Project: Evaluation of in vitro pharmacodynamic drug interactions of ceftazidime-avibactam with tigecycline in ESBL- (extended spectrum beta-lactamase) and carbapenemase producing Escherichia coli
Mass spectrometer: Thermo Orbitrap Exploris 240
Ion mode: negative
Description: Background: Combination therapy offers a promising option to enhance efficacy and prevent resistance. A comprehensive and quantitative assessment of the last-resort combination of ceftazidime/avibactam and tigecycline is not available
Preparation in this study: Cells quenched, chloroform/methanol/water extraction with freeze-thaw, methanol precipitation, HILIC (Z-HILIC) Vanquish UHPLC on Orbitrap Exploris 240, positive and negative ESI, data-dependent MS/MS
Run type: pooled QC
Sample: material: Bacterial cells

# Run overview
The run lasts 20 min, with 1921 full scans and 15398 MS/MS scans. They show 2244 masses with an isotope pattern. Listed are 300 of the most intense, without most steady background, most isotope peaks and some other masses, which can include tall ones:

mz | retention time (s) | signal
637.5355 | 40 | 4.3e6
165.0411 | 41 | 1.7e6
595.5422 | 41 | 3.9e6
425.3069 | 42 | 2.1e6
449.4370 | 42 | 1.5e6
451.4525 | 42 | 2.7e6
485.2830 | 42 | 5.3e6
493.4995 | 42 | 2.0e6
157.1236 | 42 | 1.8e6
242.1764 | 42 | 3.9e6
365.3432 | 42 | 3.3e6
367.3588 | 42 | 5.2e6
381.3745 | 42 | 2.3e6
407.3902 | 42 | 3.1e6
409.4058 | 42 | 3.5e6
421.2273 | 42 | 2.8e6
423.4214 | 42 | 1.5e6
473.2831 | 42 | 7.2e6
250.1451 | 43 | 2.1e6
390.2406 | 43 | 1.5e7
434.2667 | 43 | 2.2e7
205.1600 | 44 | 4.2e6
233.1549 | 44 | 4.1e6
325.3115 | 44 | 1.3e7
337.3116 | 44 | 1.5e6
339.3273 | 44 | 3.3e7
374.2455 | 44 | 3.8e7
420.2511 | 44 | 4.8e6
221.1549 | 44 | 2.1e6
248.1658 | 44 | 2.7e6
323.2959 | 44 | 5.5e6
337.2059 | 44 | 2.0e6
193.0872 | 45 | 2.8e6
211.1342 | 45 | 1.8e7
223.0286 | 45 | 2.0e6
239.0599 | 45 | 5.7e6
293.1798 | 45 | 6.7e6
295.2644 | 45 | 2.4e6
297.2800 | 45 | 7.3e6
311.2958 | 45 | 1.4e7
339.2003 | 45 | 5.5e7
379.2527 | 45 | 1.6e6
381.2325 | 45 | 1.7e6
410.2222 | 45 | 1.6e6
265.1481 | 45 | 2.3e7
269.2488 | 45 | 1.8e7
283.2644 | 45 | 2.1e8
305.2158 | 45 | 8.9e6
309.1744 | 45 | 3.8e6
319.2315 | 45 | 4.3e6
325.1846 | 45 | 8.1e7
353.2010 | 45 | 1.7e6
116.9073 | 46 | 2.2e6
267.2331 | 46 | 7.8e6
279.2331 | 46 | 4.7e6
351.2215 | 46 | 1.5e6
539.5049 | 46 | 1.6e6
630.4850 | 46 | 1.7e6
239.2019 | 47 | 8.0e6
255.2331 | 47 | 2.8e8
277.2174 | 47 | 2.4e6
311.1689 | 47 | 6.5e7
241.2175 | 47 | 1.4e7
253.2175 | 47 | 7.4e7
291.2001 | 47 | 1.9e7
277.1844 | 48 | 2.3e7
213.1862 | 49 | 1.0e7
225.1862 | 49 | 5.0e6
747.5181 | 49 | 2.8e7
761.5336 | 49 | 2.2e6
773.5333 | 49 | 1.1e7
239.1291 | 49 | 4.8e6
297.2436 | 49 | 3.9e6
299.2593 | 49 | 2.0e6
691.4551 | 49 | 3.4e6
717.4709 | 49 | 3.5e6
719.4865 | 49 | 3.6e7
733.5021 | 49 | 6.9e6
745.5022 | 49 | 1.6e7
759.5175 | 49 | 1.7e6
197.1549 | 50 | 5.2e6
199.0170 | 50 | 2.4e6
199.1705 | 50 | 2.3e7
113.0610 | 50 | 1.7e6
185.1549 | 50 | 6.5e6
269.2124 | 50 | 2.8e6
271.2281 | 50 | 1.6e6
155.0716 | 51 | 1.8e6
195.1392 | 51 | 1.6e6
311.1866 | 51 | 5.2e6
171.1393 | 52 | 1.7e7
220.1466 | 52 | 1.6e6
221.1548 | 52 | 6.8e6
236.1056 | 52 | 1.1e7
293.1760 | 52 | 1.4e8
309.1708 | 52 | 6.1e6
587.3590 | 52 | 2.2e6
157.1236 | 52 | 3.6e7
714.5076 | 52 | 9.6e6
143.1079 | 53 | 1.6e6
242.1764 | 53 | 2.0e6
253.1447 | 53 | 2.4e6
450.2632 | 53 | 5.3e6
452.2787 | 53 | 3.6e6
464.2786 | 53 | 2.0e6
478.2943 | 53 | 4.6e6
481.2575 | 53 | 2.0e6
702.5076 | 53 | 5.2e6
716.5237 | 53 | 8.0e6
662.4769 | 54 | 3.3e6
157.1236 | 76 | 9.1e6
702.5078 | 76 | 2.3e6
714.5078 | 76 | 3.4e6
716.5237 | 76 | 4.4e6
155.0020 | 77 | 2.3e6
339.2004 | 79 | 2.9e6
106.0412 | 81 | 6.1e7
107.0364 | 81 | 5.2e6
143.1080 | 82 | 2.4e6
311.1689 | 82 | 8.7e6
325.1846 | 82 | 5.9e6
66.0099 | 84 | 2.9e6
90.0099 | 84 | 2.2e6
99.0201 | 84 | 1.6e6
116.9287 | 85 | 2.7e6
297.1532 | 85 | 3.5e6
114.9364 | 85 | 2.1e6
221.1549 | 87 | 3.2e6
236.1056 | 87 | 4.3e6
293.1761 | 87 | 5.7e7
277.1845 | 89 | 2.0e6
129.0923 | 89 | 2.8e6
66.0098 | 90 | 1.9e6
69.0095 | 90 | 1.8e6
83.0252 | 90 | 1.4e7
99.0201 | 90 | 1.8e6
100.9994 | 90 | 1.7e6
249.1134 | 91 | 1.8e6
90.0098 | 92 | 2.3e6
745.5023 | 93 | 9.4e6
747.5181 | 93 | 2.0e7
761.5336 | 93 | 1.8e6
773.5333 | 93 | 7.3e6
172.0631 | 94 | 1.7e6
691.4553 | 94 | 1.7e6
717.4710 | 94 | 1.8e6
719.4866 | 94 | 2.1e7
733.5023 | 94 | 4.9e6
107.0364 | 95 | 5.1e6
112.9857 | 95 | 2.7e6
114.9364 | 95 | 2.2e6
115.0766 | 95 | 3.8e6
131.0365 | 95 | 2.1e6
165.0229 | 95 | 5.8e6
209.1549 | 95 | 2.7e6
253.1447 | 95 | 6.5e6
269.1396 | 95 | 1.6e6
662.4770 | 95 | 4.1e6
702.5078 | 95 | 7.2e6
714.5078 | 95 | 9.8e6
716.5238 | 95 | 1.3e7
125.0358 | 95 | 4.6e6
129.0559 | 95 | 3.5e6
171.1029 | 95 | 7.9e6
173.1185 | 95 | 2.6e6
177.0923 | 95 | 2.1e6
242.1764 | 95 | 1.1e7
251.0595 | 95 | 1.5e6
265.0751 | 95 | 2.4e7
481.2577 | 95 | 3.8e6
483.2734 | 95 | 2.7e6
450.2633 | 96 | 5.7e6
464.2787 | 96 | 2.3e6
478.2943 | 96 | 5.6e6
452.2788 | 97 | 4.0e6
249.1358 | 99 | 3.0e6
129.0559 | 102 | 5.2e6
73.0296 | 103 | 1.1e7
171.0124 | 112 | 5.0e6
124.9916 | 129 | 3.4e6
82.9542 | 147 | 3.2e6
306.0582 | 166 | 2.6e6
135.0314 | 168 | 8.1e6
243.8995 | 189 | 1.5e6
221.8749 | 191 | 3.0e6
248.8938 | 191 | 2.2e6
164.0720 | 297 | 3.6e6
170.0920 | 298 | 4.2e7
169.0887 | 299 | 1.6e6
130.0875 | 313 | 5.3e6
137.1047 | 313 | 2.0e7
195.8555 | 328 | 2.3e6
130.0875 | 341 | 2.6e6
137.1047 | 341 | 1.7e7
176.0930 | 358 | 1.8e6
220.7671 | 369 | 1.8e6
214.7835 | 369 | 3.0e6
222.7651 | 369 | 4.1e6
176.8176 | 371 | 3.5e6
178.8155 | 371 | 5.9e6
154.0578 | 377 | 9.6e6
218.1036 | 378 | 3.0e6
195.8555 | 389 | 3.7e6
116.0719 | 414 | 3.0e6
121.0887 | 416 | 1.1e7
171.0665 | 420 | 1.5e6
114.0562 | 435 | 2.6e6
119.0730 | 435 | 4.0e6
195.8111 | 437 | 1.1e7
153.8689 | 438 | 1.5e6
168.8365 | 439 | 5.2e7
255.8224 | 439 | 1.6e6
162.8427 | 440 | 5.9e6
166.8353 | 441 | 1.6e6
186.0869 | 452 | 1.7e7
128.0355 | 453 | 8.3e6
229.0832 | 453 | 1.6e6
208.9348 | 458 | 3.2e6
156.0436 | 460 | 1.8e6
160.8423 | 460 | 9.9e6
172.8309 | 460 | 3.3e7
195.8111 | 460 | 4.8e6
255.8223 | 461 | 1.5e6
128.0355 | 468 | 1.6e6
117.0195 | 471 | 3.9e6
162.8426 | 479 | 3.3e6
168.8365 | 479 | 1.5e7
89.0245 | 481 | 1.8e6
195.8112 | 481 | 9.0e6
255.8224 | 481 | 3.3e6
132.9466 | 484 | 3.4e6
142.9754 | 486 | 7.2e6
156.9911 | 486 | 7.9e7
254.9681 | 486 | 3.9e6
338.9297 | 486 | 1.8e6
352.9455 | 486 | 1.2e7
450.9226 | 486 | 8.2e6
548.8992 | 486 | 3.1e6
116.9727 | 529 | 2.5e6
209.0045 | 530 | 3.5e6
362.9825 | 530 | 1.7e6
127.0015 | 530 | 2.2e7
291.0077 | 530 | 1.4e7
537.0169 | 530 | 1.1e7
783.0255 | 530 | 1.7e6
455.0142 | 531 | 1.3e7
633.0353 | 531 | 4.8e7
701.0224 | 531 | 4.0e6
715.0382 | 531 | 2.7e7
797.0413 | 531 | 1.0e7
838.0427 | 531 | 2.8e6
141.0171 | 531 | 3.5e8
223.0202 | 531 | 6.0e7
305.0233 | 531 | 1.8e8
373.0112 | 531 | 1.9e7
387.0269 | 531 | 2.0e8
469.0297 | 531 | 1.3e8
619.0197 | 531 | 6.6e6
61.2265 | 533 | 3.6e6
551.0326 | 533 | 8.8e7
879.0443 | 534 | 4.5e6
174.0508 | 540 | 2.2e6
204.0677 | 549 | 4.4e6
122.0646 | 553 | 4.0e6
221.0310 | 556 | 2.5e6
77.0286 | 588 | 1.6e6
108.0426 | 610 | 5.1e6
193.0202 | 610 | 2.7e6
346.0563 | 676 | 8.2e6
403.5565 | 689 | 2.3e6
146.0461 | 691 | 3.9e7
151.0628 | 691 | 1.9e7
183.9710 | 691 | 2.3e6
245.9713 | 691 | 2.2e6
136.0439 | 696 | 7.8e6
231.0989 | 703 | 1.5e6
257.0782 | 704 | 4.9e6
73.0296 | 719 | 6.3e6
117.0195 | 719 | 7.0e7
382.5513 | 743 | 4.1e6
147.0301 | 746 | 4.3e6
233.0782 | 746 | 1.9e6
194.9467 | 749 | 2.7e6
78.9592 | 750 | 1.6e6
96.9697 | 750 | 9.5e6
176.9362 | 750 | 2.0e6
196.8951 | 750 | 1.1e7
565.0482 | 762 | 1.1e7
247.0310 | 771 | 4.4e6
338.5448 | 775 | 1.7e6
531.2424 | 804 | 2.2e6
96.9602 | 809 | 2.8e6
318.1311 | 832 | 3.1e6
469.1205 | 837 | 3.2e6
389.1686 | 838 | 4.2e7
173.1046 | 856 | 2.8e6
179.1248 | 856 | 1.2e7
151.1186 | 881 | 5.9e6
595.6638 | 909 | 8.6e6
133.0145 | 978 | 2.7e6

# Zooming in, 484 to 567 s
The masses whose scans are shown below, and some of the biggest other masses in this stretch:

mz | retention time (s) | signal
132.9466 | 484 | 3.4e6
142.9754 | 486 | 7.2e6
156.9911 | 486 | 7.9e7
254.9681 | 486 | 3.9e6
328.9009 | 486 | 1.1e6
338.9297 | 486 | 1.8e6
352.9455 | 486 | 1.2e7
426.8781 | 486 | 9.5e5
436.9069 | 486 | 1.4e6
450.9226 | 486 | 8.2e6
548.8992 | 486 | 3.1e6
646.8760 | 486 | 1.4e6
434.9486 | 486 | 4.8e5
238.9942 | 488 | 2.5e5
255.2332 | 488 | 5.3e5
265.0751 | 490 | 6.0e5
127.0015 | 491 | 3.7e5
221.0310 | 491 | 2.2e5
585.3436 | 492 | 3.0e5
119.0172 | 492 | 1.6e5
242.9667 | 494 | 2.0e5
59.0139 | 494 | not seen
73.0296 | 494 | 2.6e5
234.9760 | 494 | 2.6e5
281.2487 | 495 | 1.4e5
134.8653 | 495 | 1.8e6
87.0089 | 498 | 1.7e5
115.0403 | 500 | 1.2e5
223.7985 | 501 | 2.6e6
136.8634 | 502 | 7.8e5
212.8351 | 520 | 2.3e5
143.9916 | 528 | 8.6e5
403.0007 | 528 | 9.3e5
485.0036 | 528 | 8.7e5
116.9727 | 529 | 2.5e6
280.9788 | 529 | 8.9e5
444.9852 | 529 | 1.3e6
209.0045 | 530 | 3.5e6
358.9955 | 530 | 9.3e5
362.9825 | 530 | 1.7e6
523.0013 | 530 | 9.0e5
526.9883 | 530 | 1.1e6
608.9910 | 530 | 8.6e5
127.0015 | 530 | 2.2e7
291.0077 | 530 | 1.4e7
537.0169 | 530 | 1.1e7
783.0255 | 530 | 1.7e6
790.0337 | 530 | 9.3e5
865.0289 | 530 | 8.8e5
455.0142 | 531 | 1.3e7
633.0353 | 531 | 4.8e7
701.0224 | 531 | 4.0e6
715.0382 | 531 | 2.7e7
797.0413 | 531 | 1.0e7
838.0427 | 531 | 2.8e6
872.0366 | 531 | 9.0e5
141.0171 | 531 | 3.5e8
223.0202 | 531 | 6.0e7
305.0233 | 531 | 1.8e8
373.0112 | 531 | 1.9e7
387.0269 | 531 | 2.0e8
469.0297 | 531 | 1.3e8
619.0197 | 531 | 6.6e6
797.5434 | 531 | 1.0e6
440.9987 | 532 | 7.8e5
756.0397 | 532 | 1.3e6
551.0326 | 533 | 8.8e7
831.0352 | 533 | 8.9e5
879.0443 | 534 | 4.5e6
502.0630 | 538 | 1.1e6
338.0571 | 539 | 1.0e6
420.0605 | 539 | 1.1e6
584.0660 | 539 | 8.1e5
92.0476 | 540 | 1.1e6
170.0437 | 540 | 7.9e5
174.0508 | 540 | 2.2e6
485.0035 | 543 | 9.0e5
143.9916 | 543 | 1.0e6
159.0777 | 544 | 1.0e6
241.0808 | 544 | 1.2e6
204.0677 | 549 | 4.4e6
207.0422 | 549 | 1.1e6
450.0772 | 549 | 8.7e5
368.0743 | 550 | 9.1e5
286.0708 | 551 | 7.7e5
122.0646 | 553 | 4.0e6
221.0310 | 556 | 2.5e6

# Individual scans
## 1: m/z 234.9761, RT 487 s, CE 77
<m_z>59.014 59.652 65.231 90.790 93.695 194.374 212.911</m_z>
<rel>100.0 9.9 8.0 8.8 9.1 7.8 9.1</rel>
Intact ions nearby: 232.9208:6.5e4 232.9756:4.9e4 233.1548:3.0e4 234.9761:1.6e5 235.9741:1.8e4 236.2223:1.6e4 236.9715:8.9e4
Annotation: Reads as inorganic or metal-containing ion. This scan alone may not settle the call.

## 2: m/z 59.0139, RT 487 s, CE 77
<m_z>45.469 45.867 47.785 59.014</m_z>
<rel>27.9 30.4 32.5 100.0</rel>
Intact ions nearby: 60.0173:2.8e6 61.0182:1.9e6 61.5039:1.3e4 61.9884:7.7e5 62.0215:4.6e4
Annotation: Composition C2H3O2-; not identified further. This scan alone may not settle the call.

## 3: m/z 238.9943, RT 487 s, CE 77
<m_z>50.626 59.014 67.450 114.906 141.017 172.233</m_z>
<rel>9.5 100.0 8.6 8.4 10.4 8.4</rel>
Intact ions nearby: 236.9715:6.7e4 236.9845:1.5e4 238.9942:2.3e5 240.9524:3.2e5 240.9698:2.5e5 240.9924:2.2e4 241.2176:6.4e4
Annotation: Reads as salt cluster ion (C4H9O8PNa-). This scan alone may not settle the call.

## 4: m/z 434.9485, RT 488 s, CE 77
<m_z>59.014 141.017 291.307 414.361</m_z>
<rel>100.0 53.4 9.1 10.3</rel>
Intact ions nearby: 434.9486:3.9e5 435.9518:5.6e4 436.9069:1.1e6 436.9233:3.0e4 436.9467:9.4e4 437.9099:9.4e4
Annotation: Reads as salt cluster ion (C8H15O12PNaK2-). This scan alone may not settle the call.

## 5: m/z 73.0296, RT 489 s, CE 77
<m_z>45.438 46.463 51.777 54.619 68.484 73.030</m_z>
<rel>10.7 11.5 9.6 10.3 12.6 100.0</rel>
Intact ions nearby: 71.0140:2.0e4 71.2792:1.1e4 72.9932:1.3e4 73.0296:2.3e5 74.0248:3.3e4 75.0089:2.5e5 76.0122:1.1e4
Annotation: Ion formula probably C3H5O2-. This scan alone may not settle the call.

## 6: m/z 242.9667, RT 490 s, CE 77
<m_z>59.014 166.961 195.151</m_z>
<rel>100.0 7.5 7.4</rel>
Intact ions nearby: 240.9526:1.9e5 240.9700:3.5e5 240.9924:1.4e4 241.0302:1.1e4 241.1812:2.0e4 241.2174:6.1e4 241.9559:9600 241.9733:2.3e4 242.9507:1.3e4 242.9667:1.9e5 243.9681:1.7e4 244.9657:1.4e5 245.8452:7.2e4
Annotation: Ion formula probably C9H8BrO3-.
Peak formulas, by exact mass: 59.014 C2H3O2- (C7H5BrO lost)
Possible structures for C9H9BrO3 [M-H]- (probability): (3-bromo-4-hydroxyphenyl)methyl acetate, CC(=O)OCc1ccc(O)c(Br)c1 0.25; not listed 0.75

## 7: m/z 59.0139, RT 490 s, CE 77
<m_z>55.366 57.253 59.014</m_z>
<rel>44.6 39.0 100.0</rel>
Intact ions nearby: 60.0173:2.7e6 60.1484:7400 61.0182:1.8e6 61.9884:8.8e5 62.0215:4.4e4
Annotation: Composition C2H3O2-; not identified further. This scan alone may not settle the call.

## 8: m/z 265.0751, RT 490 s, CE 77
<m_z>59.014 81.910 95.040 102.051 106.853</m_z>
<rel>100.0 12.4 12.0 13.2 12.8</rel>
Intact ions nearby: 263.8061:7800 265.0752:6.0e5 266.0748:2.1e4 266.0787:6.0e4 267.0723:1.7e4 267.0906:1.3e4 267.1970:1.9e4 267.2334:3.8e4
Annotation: Ion formula probably C10H17O6S-. This scan alone may not settle the call.
Peak formulas, by exact mass: 59.014 C2H3O2-

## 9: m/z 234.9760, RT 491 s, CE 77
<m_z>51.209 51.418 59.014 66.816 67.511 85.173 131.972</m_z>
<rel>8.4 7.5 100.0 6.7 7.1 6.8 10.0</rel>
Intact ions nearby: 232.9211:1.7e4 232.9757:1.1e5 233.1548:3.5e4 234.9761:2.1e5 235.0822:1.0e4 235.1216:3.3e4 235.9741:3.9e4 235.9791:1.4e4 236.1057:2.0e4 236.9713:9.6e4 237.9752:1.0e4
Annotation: Reads as inorganic or metal-containing ion. This scan alone may not settle the call.

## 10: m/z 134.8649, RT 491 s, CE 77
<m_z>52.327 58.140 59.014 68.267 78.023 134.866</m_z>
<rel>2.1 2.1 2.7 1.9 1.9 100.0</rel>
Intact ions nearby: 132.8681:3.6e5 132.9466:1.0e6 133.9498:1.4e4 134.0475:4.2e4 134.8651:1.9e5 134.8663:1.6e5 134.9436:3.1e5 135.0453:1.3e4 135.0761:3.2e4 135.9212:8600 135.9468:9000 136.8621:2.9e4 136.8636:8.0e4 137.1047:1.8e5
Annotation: Reads as inorganic or metal-containing ion. This scan alone may not settle the call. The spectrum may be mixed.

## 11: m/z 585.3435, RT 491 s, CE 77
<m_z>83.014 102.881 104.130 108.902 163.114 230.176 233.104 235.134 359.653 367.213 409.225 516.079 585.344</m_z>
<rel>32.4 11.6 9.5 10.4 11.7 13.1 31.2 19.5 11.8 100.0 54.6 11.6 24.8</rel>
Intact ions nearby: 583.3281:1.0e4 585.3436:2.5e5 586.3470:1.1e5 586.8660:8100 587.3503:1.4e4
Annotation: [M-H]- of C34H50O8; probably Cc1cc(CCC(=O)OCCOCCOCCOC(=O)CCc2cc(C)c(O)c(C(C)(C)C)c2)cc(C(C)(C)C)c1O or a near isomer.
Peak formulas, by exact mass: 585.344 C34H49O8- (precursor); 409.225 C22H33O7- (C12H16O lost); 367.213 C20H31O6-; 235.134 C14H19O3-; 233.104 C10H17O6-; 163.114 C11H15O-; 83.014 C4H3O2-
Possible structures for C34H50O8 [M-H]- (probability): Cc1cc(CCC(=O)OCCOCCOCCOC(=O)CCc2cc(C)c(O)c(C(C)(C)C)c2)cc(C(C)(C)C)c1O 0.33; CCCCc1cc(CCC(=O)OCCOCCOCCOC(=O)CCc2cc(C)c(O)c(CCCC)c2)cc(C)c1O 0.09; CCC(C)c1cc(CCC(=O)OCCOCCOCCOC(=O)CCc2cc(C)c(O)c(C(C)CC)c2)cc(C)c1O 0.06; not listed 0.52

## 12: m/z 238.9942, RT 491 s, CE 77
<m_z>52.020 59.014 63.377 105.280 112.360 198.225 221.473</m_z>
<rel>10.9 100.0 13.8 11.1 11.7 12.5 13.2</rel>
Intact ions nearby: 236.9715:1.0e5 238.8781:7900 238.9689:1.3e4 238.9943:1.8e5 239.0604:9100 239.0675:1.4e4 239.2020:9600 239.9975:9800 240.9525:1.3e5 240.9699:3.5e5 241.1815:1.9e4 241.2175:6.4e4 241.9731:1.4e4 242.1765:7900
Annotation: Reads as salt cluster ion (C4H9O8PNa-). This scan alone may not settle the call.

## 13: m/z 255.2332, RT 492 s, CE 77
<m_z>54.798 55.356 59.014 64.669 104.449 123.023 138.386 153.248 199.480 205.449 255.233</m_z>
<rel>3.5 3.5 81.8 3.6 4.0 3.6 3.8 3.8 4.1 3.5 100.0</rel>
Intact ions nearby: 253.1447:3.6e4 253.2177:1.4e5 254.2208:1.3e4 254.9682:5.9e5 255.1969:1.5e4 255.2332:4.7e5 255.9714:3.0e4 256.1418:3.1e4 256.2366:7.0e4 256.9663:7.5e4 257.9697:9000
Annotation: C16H31O2-; most likely C16H32O2 as [M-H]-. No structure assigned. This scan alone may not settle the call. The spectrum may be mixed.
Peak formulas, by exact mass: 255.233 C16H31O2- (precursor); 59.014 C2H3O2- (C14H28 lost)
Possible structures for C16H32O2 [M-H]- (probability): Tetradecyl acetate, CCCCCCCCCCCCCCOC(C)=O 0.19; tetradecan-2-yl acetate, CCCCCCCCCCCCC(C)OC(C)=O 0.03; not listed 0.78

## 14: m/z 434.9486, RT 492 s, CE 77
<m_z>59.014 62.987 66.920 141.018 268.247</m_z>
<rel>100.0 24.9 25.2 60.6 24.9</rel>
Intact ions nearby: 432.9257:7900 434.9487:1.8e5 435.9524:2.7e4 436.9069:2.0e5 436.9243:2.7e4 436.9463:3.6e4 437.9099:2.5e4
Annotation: Reads as salt cluster ion (C8H15O12PNaK2-). This scan alone may not settle the call.

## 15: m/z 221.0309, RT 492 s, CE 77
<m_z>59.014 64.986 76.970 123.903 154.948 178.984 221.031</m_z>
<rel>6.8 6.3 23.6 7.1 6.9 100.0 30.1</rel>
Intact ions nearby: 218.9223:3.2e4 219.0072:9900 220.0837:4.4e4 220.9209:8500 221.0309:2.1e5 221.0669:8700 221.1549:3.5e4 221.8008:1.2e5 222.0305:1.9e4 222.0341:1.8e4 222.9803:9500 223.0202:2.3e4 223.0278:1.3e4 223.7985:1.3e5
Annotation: Reads as inorganic or metal-containing ion.

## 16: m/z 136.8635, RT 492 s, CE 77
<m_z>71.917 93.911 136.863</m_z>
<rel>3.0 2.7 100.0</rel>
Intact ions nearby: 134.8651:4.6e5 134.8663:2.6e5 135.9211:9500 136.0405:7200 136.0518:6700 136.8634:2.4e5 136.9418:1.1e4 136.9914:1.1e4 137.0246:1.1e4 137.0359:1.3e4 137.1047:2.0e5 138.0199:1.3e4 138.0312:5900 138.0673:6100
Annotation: Reads as inorganic or metal-containing ion. This scan alone may not settle the call. The spectrum may be mixed.

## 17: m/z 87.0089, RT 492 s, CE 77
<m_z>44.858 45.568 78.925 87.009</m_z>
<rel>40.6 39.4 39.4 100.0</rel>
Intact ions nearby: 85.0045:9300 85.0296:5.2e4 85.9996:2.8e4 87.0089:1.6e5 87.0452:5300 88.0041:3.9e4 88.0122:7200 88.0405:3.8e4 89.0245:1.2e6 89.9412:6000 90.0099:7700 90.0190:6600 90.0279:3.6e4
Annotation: Ion formula probably C3H3O3-. This scan alone may not settle the call. Some main peaks are unassigned, so the spectrum may be mixed.

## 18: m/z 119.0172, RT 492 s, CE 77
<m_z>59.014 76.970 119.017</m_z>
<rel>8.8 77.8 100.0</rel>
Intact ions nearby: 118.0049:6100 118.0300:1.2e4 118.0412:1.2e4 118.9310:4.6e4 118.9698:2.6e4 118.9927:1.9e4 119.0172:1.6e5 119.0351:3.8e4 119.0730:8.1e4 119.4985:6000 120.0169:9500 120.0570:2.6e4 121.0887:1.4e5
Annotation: Composition C4H7O2S-; not identified further. This scan alone may not settle the call. The spectrum may be mixed.
Peak formulas, by exact mass: 119.017 C4H7O2S- (precursor); 76.970 CHO2S- (C3H6 lost); 59.014 C2H3O2- (C2H4S lost)

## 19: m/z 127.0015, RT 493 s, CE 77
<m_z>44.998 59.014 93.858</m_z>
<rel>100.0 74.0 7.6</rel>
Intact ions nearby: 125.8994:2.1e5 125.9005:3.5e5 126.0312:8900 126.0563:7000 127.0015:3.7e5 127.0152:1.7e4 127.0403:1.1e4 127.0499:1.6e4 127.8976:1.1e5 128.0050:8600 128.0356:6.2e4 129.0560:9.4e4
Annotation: Reads as salt cluster ion (C3H4O4Na-). This scan alone may not settle the call.

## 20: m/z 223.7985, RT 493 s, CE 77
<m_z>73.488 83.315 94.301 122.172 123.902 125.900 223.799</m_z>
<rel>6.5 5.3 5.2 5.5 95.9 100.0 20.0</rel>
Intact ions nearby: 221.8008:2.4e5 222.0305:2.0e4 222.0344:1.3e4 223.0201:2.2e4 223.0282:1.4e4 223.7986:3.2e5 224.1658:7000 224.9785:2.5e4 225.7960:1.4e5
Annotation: Reads as inorganic or metal-containing ion. This scan alone may not settle the call.

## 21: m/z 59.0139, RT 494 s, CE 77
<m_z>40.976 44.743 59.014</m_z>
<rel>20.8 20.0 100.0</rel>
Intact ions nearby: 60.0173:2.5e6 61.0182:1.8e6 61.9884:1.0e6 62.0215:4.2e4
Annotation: Composition C2H3O2-; not identified further. This scan alone may not settle the call.

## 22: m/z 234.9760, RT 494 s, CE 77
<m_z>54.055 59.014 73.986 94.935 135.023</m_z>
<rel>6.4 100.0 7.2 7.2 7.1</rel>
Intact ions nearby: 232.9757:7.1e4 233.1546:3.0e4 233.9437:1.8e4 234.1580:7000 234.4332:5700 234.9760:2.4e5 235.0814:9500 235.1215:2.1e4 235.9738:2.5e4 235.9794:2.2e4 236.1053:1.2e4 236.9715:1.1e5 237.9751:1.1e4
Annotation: Reads as inorganic or metal-containing ion. This scan alone may not settle the call.

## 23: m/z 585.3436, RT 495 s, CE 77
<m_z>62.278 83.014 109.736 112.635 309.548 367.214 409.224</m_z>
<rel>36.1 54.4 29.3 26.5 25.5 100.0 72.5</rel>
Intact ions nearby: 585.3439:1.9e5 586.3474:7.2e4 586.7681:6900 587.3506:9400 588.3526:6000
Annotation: [M-H]- of C34H50O8; a weak lead is Cc1cc(CCC(=O)OCCOCCOCCOC(=O)CCc2cc(C)c(O)c(C(C)(C)C)c2)cc(C(C)(C)C)c1O or something close to it.
Peak formulas, by exact mass: 409.224 C22H33O7- (C12H16O lost); 367.214 C20H31O6-; 83.014 C4H3O2-
Possible structures for C34H50O8 [M-H]- (probability): Cc1cc(CCC(=O)OCCOCCOCCOC(=O)CCc2cc(C)c(O)c(C(C)(C)C)c2)cc(C(C)(C)C)c1O 0.13; not listed 0.87

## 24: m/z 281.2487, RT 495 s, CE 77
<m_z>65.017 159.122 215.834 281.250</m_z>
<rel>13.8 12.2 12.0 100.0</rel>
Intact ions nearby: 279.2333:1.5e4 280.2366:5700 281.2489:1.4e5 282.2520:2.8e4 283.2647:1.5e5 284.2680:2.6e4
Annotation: Composition C18H33O2-; not identified further.

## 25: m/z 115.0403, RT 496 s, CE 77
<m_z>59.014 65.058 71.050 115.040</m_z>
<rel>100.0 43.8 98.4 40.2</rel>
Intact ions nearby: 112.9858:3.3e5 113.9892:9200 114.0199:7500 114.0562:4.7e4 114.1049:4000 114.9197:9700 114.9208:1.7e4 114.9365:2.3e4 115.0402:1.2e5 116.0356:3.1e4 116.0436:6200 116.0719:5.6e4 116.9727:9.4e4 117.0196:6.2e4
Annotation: C5H7O3-; most likely C5H8O3 as [M-H]-. No structure assigned.
Peak formulas, by exact mass: 115.040 C5H7O3- (precursor); 71.050 C4H7O- (CO2 lost); 59.014 C2H3O2- (C3H4O lost)

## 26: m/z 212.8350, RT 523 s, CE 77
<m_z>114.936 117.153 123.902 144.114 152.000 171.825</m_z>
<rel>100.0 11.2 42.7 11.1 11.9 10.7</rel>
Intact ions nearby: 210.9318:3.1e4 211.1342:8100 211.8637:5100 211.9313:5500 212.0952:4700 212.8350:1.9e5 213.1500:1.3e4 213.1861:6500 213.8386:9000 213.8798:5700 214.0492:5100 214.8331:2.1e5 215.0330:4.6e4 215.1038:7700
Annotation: Reads as inorganic or metal-containing ion.

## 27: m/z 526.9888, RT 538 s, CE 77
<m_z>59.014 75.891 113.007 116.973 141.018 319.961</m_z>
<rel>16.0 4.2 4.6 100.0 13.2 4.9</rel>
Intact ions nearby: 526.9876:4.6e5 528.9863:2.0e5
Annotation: Reads as inorganic or metal-containing ion.

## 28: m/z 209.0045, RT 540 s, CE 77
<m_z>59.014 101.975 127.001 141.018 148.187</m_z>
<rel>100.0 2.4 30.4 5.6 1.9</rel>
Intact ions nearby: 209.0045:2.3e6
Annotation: Reads as salt cluster ion (C5H7O6Na2-).

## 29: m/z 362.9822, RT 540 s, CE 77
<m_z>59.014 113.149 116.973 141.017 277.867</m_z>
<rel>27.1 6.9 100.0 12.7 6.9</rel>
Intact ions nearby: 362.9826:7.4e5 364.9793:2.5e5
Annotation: Reads as salt cluster ion (C8H12O8ClNa4-).

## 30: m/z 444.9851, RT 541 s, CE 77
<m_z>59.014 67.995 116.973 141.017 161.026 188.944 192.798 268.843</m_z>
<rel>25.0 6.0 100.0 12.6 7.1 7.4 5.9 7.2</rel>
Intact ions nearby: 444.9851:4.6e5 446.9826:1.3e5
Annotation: Reads as inorganic or metal-containing ion. This scan alone may not settle the call.

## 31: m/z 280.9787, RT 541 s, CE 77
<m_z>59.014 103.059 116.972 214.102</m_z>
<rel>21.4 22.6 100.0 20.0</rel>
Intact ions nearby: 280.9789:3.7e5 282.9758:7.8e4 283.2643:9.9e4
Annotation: Reads as salt cluster ion (C6H9O6ClNa3-).

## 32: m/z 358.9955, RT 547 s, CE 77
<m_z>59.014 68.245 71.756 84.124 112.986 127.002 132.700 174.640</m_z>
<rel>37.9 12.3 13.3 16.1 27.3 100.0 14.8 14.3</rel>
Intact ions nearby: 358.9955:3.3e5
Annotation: Reads as salt cluster ion (C8H9O8F3Na3-).

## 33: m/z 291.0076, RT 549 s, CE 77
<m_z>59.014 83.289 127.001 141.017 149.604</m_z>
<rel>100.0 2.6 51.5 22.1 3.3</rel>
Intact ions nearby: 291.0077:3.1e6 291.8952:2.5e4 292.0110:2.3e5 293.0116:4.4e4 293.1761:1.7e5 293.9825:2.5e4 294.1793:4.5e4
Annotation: Composition C7H14Cl2N2O4P-; not identified further. This scan alone may not settle the call.

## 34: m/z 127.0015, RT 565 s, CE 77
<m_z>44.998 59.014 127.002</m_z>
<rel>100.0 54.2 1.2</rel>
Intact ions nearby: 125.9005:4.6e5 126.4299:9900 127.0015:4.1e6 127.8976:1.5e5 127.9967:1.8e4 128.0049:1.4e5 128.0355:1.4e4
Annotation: Reads as salt cluster ion (C3H4O4Na-).

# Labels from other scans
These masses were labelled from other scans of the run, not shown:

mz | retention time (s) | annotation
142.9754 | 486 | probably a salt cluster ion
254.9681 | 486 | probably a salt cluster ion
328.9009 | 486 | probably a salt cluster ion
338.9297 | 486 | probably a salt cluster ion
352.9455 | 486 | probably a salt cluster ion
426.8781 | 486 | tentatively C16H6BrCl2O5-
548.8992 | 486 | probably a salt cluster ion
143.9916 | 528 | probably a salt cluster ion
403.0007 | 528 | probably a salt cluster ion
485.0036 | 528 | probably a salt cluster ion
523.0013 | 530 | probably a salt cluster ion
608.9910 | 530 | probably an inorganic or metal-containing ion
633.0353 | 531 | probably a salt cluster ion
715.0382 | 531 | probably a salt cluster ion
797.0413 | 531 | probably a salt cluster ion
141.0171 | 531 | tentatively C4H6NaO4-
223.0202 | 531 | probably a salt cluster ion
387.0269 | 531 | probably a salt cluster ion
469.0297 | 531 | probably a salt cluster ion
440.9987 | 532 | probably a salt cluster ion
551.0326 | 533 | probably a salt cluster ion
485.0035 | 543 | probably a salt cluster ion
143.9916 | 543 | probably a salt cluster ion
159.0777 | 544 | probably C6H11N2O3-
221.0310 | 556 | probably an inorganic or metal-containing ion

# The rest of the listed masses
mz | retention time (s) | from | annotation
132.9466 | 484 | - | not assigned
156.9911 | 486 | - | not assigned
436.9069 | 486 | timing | probably [M+HCOO]- of the molecule that gives 426.8781 (tentatively C16H6BrClO5)
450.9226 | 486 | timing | probably [M+CH3COO]- of the molecule that gives 426.8781 (tentatively C16H6BrClO5)
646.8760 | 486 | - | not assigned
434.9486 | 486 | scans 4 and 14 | probably a salt cluster ion
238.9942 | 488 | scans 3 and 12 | probably a salt cluster ion
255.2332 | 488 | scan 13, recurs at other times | probably C16H32O2 [M-H]- (the spectrum may be mixed) (perhaps background, or a peak's tail)
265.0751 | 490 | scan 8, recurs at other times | tentatively C10H17O6S- (perhaps background, or a peak's tail)
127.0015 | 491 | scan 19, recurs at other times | probably a salt cluster ion (perhaps background, or a peak's tail)
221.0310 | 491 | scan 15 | probably an inorganic or metal-containing ion
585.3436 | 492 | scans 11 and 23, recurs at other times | likely Cc1cc(CCC(=O)OCCOCCOCCOC(=O)CCc2cc(C)c(O)c(C(C)(C)C)c2)cc(C(C)(C)C)c1O or an isomer, C34H50O8 [M-H]-, usually a lab contaminant (perhaps background, or a peak's tail)
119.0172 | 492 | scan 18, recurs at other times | probably C4H7O2S- (the spectrum may be mixed) (perhaps background, or a peak's tail)
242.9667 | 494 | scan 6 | tentatively C9H8BrO3-
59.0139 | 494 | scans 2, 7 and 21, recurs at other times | probably C2H3O2- (not in the survey scan, so doubtful) (perhaps background, or a peak's tail)
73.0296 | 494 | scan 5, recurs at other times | tentatively C3H5O2- (perhaps background, or a peak's tail)
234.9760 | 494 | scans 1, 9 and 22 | probably an inorganic or metal-containing ion
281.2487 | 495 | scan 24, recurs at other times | probably C18H33O2- (perhaps background, or a peak's tail)
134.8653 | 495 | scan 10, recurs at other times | probably an inorganic or metal-containing ion (perhaps background, or a peak's tail)
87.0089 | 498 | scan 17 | tentatively C3H3O3- (the spectrum may be mixed)
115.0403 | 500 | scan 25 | probably C5H8O3 [M-H]-
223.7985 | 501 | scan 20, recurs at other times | probably an inorganic or metal-containing ion (perhaps background, or a peak's tail)
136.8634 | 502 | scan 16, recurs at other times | probably an inorganic or metal-containing ion (perhaps background, or a peak's tail)
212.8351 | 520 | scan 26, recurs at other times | probably an inorganic or metal-containing ion (perhaps background, or a peak's tail)
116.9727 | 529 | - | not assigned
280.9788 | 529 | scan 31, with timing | probably [M+Cl]- of the molecule that gives 291.0077 (C6H13Cl2N2O2P)
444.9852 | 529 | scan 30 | probably an inorganic or metal-containing ion
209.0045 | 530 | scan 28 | probably a salt cluster ion
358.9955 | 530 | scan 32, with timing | probably [M+HCOO+HCOONa]- of the molecule that gives 291.0077 (C6H13Cl2N2O2P)
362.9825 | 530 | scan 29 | probably a salt cluster ion
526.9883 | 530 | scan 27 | probably an inorganic or metal-containing ion
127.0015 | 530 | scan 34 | probably a salt cluster ion
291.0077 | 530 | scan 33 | probably C7H14Cl2N2O4P-, which with 305.0233, 280.9788 and 358.9955 fits [M+HCOO]- of C6H13Cl2N2O2P
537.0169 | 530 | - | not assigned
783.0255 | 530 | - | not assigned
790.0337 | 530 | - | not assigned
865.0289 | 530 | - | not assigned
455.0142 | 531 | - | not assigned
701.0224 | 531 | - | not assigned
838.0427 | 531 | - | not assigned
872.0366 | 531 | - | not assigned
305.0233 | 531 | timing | probably [M+CH3COO]- of the molecule that gives 291.0077 (C6H13Cl2N2O2P)
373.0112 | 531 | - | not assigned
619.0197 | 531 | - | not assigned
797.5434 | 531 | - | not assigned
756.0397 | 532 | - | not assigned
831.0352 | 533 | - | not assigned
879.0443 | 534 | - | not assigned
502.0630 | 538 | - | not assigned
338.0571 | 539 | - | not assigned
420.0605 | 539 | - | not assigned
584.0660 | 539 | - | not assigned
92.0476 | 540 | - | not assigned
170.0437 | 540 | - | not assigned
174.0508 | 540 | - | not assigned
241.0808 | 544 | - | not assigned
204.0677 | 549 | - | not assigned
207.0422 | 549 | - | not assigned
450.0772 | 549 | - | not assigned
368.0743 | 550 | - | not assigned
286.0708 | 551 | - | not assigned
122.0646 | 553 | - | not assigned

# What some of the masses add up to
- At 486 s, 3 masses probably come from one molecule, C16H6BrClO5: 426.8781 [M+Cl]-, 436.9069 [M+HCOO]- and 450.9226 [M+CH3COO]-.
- At 530 s, 4 masses probably come from one molecule, C6H13Cl2N2O2P: 291.0077 [M+HCOO]-, 305.0233 [M+CH3COO]-, 280.9788 [M+Cl]- and 358.9955 [M+HCOO+HCOONa]-.